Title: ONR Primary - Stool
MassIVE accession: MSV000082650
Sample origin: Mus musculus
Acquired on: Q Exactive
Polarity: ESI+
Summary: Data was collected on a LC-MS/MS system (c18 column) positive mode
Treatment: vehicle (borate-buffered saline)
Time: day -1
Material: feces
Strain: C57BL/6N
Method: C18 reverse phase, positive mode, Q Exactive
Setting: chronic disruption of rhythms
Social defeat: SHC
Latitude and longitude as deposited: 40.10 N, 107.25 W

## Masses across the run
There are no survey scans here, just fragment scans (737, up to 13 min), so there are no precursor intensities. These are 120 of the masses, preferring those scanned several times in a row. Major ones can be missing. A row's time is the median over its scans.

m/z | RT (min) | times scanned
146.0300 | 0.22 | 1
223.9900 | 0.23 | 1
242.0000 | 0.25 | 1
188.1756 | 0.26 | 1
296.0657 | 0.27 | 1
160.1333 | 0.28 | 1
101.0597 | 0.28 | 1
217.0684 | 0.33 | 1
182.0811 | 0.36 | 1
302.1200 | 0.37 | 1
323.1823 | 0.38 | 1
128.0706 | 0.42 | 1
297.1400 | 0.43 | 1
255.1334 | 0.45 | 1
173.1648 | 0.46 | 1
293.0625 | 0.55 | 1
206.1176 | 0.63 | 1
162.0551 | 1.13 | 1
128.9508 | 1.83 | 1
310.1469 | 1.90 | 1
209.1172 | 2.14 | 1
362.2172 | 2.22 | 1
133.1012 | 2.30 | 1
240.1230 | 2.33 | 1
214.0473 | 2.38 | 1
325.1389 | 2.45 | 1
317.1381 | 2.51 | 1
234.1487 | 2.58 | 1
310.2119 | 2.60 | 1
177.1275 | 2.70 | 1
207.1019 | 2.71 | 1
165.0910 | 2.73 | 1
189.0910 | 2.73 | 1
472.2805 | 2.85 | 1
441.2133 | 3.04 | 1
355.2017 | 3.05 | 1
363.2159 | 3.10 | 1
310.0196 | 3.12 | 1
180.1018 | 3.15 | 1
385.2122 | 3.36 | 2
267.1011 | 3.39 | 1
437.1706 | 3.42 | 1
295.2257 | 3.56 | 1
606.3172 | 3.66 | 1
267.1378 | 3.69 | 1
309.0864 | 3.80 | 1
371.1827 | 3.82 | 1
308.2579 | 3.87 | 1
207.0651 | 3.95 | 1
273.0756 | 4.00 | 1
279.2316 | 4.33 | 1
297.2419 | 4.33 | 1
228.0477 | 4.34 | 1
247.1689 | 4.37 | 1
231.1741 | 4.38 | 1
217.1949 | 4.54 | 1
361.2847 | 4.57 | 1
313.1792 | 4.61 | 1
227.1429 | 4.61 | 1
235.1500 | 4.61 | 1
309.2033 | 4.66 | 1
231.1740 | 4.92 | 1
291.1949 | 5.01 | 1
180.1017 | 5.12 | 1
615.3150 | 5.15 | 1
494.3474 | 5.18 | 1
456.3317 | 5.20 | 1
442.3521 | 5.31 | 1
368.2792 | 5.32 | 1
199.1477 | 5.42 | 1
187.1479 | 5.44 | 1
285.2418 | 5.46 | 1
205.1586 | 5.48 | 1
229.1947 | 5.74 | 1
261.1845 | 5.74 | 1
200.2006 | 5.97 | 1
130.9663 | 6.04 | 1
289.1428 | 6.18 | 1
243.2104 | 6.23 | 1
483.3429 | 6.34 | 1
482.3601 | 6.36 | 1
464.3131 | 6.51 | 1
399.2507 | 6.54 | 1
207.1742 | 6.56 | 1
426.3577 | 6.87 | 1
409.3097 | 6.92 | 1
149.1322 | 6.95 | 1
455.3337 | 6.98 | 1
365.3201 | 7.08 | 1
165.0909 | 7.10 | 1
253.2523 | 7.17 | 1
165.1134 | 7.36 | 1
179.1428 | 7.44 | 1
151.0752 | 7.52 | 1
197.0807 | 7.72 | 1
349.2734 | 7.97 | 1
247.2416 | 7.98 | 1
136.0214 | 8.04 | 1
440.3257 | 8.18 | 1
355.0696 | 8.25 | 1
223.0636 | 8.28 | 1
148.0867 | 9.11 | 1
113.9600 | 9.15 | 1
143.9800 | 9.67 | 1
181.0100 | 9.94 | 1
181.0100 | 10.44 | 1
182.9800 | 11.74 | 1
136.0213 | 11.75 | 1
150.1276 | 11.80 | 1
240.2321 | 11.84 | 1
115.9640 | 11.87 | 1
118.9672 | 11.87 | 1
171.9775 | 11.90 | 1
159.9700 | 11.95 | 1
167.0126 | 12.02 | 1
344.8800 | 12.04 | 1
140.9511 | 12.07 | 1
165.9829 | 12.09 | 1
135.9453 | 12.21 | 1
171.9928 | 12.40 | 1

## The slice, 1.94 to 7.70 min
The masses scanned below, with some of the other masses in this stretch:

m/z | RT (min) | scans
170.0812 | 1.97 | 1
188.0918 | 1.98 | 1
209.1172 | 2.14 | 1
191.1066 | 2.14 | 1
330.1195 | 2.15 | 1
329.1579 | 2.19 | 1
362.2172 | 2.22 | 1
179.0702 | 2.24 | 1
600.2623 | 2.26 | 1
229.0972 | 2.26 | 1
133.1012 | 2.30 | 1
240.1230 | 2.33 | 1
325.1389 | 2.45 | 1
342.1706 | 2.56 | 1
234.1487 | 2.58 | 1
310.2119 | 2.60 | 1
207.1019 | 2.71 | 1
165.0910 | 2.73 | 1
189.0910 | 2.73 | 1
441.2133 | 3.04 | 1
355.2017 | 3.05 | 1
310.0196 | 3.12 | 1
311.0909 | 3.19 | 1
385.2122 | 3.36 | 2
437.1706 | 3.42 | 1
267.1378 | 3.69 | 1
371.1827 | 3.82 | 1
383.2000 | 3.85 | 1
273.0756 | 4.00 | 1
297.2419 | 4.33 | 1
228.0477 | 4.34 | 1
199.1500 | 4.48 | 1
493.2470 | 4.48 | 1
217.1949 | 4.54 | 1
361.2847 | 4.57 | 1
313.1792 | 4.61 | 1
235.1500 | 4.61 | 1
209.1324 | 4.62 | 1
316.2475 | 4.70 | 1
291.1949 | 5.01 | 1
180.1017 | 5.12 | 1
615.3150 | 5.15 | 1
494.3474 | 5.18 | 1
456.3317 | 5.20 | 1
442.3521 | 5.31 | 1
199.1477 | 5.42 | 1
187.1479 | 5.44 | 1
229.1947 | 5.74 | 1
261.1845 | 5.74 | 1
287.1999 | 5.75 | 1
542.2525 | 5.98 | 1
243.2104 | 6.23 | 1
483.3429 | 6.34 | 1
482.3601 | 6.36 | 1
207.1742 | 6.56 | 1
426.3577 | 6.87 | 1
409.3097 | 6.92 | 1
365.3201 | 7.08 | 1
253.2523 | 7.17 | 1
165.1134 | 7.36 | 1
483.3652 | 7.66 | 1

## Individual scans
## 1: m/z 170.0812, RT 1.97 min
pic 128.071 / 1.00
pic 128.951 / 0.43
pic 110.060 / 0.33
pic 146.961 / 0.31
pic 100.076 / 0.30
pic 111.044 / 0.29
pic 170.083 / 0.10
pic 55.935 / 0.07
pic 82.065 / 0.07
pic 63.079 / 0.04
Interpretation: The ion is C8H12NO3+. Confidence 0.96.
Fragment ions:
- 170.083: C8H12NO3+ (precursor)
- 128.071: C6H10NO2+
- 111.044: C6H7O2+
- 110.060: C6H8NO+
- 100.076: C5H10NO+
- 82.065: C5H8N+

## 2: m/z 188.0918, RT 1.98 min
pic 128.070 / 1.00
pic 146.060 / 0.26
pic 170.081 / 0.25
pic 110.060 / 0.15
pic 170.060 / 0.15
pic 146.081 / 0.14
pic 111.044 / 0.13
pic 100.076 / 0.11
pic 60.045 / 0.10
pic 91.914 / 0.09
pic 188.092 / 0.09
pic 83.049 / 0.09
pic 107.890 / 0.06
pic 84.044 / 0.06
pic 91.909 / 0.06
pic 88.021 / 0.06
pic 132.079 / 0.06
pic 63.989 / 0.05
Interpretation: The ion is C8H14NO4+. Confidence 1.00.
Fragment ions:
- 188.092: C8H14NO4+ (precursor)
- 170.081: C8H12NO3+
- 146.081: C6H12NO3+
- 128.070: C6H10NO2+
- 111.044: C6H7O2+
- 110.060: C6H8NO+
- 100.076: C5H10NO+
- 84.044: C4H6NO+
- 83.049: C5H7O+
- 60.045: C2H6NO+

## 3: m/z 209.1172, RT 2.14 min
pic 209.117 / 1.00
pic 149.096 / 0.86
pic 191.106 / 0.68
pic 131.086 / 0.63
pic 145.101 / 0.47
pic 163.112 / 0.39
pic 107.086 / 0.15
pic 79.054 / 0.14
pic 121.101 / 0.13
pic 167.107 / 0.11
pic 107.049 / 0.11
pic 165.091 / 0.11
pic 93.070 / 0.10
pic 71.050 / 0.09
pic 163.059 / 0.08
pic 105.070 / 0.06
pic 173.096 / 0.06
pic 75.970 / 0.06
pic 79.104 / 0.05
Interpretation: Tentatively 12-hydroxyjasmonic acid, O=C(O)CC1CCC(=O)C1CC=CCCO or a related isomer (C12H18O4, [M+H-H2O]+). Confidence 0.63.
Fragment ions:
- 209.117: C12H17O3+ (precursor)
- 191.106: C12H15O2+
- 173.096: C12H13O+
- 167.107: C10H15O2+
- 165.091: C10H13O2+
- 163.112: C11H15O+
- 149.096: C10H13O+
- 145.101: C11H13+
- 131.086: C10H11+
- 121.101: C9H13+
- 107.086: C8H11+
- 107.049: C7H7O+
- 105.070: C8H9+
- 93.070: C7H9+
- 79.054: C6H7+
- 71.050: C4H7O+
Chance of each structure for C12H18O4 [M+H-H2O]+:
- 12-hydroxyjasmonic acid, O=C(O)CC1CCC(=O)C1CC=CCCO, p=0.22
- 4'-hydroxyjasmonic acid, CC(O)C=CCC1C(=O)CCC1CC(=O)O, p=0.06
- none of these, p=0.72

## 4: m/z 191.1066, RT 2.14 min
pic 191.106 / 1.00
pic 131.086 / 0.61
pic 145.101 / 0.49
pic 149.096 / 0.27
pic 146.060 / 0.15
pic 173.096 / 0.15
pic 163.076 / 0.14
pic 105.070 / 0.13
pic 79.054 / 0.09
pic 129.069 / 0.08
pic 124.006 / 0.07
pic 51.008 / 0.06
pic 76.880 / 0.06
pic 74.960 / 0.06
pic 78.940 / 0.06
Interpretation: Elutes with scan 3, and together they fit one molecule, C12H18O4, as [M+H-H2O]+ there and [M+H-2H2O]+ here. That would make the ion C12H15O2+.
Fragment ions:
- 191.106: C12H15O2+ (precursor)
- 173.096: C12H13O+
- 163.076: C10H11O2+
- 149.096: C10H13O+
- 145.101: C11H13+
- 131.086: C10H11+
- 129.069: C10H9+
- 105.070: C8H9+
- 79.054: C6H7+

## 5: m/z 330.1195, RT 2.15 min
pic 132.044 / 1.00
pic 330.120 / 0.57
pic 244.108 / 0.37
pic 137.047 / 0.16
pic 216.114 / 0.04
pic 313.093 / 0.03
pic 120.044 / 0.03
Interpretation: Level 4: C15H16N5O4+.
Fragment ions:
- 330.120: C15H16N5O4+ (precursor)
- 244.108: C13H14N3O2+
- 216.114: C12H14N3O+
- 137.047: C7H7NO2+•
- 132.044: C8H6NO+

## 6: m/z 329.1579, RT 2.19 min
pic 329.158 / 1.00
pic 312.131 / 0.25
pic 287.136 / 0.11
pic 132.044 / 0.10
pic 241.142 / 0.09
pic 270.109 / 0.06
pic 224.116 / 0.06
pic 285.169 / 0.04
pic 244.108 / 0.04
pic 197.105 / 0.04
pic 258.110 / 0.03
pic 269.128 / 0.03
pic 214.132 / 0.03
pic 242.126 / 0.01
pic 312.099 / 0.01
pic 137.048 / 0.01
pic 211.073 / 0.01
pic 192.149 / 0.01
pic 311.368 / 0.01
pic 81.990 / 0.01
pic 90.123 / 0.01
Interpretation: Best ion formula, uncertain: C15H22N4NaO3+. Confidence 0.83.
Fragment ions:
- 329.158: C15H22N4NaO3+ (precursor)
- 312.131: C15H19N3NaO3+
- 287.136: C14H20N2NaO3+
- 285.169: C14H22N4NaO+
- 258.110: C13H17NNaO3+
- 244.108: C13H14N3O2+
- 242.126: C12H17N3NaO+
- 241.142: C12H18N4Na+
- 224.116: C12H15N3Na+
- 214.132: C11H17N3Na+
- 197.105: C11H14N2Na+
- 132.044: C8H6NO+

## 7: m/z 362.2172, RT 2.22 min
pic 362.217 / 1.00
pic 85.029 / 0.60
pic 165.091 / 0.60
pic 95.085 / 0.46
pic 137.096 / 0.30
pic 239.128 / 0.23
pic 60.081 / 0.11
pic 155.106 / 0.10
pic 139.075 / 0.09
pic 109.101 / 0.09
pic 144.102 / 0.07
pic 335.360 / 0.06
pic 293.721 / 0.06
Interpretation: Lipid CAR 10:1;O3 (C17H31NO7, [M+H]+); chains and positions are not fixed. Confidence 0.97.
Fragment ions:
- 362.217: C17H32NO7+ (precursor)
- 165.091: C10H13O2+
- 155.106: C9H15O2+
- 144.102: C7H14NO2+
- 139.075: C8H11O2+
- 137.096: C9H13O+
- 109.101: C8H13+
- 95.085: C7H11+
- 85.029: C4H5O2+
- 60.081: C3H10N+

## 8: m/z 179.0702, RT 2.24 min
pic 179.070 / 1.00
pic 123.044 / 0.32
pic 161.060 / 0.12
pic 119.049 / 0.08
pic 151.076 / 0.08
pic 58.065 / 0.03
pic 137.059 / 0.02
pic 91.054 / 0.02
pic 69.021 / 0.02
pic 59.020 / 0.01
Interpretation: The ion is C10H11O3+. Confidence 1.00.
Fragment ions:
- 179.070: C10H11O3+ (precursor)
- 161.060: C10H9O2+
- 151.076: C9H11O2+
- 137.059: C8H9O2+
- 123.044: C7H7O2+
- 119.049: C8H7O+
- 91.054: C7H7+

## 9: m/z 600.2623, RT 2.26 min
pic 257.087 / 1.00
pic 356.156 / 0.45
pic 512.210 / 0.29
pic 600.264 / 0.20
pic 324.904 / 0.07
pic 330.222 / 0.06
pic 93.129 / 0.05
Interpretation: Formula candidates: C26H43NNaO13+, score 0.40.

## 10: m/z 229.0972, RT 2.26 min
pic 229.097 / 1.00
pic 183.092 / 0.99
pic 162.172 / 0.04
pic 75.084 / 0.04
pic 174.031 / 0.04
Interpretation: C13H13N2O2+; most likely C13H12N2O2 as [M+H]+. No structure assigned. Confidence 0.90.
Fragment ions:
- 229.097: C13H13N2O2+ (precursor)
- 183.092: C12H11N2+

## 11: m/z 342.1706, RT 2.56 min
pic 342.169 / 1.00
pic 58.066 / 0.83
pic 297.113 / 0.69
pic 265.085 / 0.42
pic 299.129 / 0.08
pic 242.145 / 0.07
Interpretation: The ion is C20H24NO4+. Confidence 1.00.
Fragment ions:
- 342.169: C20H24NO4+ (precursor)
- 299.129: C18H19O4+
- 297.113: C18H17O4+
- 265.085: C17H13O3+
- 58.066: C3H8N+

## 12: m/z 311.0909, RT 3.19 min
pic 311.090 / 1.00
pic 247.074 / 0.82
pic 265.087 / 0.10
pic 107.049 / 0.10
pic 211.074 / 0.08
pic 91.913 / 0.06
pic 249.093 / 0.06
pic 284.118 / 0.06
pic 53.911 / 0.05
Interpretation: C18H15O5+; most likely C18H14O5 as [M+H]+. No structure assigned.

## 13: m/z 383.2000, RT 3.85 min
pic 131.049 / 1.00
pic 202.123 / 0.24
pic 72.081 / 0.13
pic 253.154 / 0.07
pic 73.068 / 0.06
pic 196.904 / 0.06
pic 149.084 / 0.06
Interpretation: Formula candidates: C19H31N2O4S+, score 0.19. Small ions: 72.081 C4H10N+.

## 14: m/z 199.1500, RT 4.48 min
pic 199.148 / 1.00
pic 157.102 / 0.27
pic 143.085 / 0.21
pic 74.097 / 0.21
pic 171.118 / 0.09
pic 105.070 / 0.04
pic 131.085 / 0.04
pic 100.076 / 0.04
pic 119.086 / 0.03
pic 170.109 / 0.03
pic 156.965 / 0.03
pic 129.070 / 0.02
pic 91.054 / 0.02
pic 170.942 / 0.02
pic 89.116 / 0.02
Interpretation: Best ion formula, uncertain: C15H19+. Confidence 0.82.
Fragment ions:
- 199.148: C15H19+ (precursor)
- 171.118: C13H15+
- 170.109: C13H14+•
- 157.102: C12H13+
- 143.085: C11H11+
- 131.085: C10H11+
- 129.070: C10H9+
- 119.086: C9H11+
- 105.070: C8H9+
- 91.054: C7H7+

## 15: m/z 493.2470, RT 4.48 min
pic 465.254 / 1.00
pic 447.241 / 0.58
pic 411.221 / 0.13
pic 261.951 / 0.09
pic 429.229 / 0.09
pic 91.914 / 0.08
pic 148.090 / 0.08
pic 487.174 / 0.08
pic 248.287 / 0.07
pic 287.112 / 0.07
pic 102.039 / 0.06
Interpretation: Formula candidates: C23H41O9S+, score 0.10. Neutral losses: CO to 465.254, CH2O2 to 447.241.

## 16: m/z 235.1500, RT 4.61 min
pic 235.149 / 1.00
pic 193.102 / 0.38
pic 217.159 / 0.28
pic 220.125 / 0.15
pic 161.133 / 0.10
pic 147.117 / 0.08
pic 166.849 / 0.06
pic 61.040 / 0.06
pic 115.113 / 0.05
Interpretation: Small ions: 161.133 C12H17+, 147.117 C11H15+.

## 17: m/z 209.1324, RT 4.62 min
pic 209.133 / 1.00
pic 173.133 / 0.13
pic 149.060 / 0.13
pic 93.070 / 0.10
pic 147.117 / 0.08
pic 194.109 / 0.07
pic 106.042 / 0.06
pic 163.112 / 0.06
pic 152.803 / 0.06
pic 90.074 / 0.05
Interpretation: Best ion formula, uncertain: C16H17+. A better scan would help confirm this.

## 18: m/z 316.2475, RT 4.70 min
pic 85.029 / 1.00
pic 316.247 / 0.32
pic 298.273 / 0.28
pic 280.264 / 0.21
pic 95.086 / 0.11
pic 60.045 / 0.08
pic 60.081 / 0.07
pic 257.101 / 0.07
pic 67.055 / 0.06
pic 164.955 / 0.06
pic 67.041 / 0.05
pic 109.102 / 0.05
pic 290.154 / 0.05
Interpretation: Best ion formula, uncertain: C17H34NO4+. This spectrum alone may not be enough to confirm it. Confidence 0.72.
Fragment ions:
- 316.247: C17H34NO4+ (precursor)
- 109.102: C8H13+
- 95.086: C7H11+
- 85.029: C4H5O2+
- 67.055: C5H7+
- 60.081: C3H10N+
- 60.045: C2H6NO+

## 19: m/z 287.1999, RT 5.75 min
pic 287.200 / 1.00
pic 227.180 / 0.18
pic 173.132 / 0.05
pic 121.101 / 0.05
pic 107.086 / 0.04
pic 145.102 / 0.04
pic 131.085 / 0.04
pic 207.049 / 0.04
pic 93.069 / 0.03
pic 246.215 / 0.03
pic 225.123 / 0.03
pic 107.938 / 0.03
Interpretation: Best ion formula, uncertain: C19H27O2+. Confidence 0.87.
Fragment ions:
- 287.200: C19H27O2+ (precursor)
- 227.180: C17H23+
- 173.132: C13H17+
- 145.102: C11H13+
- 131.085: C10H11+
- 121.101: C9H13+
- 107.086: C8H11+
Chance of each structure for C19H26O2 [M+H]+:
- COC(=O)C1CC2C(C)(C)CCCC2(C)c2ccccc21, p=0.10
- none of these, p=0.90

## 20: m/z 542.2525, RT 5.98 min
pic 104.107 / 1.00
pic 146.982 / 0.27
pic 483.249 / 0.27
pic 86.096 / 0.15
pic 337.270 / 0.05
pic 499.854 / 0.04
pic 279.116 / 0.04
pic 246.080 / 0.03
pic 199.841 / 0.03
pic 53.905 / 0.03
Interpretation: Small ions: 104.107 C5H14NO+, 86.096 C5H12N+.

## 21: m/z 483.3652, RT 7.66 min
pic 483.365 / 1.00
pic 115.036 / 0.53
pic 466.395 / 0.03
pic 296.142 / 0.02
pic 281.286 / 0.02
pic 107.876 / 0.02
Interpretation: Best ion formula, uncertain: C26H52NaO6+. Confidence 0.64.
Fragment ions:
- 483.365: C26H52NaO6+ (precursor)
- 115.036: C3H8NaO3+
Chance of each structure for C26H52O6 [M+Na]+:
- 2-(hydroxymethyl)-6-icosoxyoxane-3,4,5-triol, CCCCCCCCCCCCCCCCCCCCOC1OC(CO)C(O)C(O)C1O, p=0.22
- 2-[2-[2-(2-hydroxyethoxy)ethoxy]ethoxy]ethyl octadecanoate, CCCCCCCCCCCCCCCCCC(=O)OCCOCCOCCOCCO, p=0.04
- none of these, p=0.74

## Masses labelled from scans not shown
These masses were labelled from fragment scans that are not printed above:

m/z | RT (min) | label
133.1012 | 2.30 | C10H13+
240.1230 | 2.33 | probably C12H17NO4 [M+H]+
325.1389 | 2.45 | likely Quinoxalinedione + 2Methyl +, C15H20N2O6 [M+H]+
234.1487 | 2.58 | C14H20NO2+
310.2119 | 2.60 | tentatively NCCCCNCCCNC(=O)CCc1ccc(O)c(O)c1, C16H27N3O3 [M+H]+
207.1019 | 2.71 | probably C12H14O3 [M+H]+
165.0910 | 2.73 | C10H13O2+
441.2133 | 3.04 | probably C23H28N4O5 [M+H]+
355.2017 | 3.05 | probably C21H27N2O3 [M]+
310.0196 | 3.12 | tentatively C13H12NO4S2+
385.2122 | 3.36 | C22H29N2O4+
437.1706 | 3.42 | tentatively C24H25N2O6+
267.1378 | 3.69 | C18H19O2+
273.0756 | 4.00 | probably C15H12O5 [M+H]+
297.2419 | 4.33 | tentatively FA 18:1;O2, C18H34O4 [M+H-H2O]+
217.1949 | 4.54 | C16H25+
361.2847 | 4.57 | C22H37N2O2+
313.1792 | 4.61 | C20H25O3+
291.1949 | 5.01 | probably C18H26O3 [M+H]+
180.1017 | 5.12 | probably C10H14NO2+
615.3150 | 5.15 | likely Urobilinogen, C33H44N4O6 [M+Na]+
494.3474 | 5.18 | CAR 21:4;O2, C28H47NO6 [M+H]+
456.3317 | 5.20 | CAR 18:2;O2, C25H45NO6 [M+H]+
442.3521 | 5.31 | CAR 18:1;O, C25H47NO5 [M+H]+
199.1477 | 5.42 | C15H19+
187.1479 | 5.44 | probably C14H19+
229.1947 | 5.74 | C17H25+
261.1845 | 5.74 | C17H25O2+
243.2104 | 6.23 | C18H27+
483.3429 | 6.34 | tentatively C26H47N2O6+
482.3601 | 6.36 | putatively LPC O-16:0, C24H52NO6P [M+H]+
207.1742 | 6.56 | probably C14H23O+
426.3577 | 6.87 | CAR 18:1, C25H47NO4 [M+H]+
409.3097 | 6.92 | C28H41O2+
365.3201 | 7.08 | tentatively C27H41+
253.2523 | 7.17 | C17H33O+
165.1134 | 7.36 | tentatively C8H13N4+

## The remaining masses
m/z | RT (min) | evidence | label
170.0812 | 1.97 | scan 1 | C8H12NO3+
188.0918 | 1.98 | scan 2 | C8H14NO4+
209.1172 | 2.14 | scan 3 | tentatively 12-hydroxyjasmonic acid or an isomer, C12H18O4 [M+H-H2O]+
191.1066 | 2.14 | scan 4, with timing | probably [M+H-2H2O]+ of the molecule that gives 209.1172 (tentatively 12-hydroxyjasmonic acid or an isomer)
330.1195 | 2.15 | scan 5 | C15H16N5O4+
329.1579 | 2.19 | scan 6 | tentatively C15H22N4NaO3+
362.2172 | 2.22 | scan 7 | CAR 10:1;O3, C17H31NO7 [M+H]+
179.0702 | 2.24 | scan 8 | C10H11O3+
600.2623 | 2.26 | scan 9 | not assigned
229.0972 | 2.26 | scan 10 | probably C13H12N2O2 [M+H]+
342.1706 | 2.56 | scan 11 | C20H24NO4+
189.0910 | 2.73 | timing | probably [M+H-H2O]+ of the molecule that gives 207.1019 (C12H14O3)
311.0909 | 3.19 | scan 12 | probably C18H14O5 [M+H]+
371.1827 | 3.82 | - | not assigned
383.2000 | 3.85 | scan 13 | not assigned
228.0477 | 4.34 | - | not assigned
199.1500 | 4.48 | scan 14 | tentatively C15H19+
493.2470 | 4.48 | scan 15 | not assigned
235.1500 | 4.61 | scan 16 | not assigned
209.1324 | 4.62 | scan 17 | tentatively C16H17+
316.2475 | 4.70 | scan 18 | tentatively C17H34NO4+
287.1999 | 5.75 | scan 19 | tentatively C19H27O2+
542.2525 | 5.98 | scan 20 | not assigned
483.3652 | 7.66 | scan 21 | tentatively C26H52NaO6+

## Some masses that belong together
- At 2.14 min, 2 masses probably come from one molecule, tentatively 12-hydroxyjasmonic acid or an isomer (C12H18O4): 209.1172 [M+H-H2O]+ and 191.1066 [M+H-2H2O]+.
- At 2.71 min, 2 masses probably come from one molecule, C12H14O3: 207.1019 [M+H]+ and 189.0910 [M+H-H2O]+.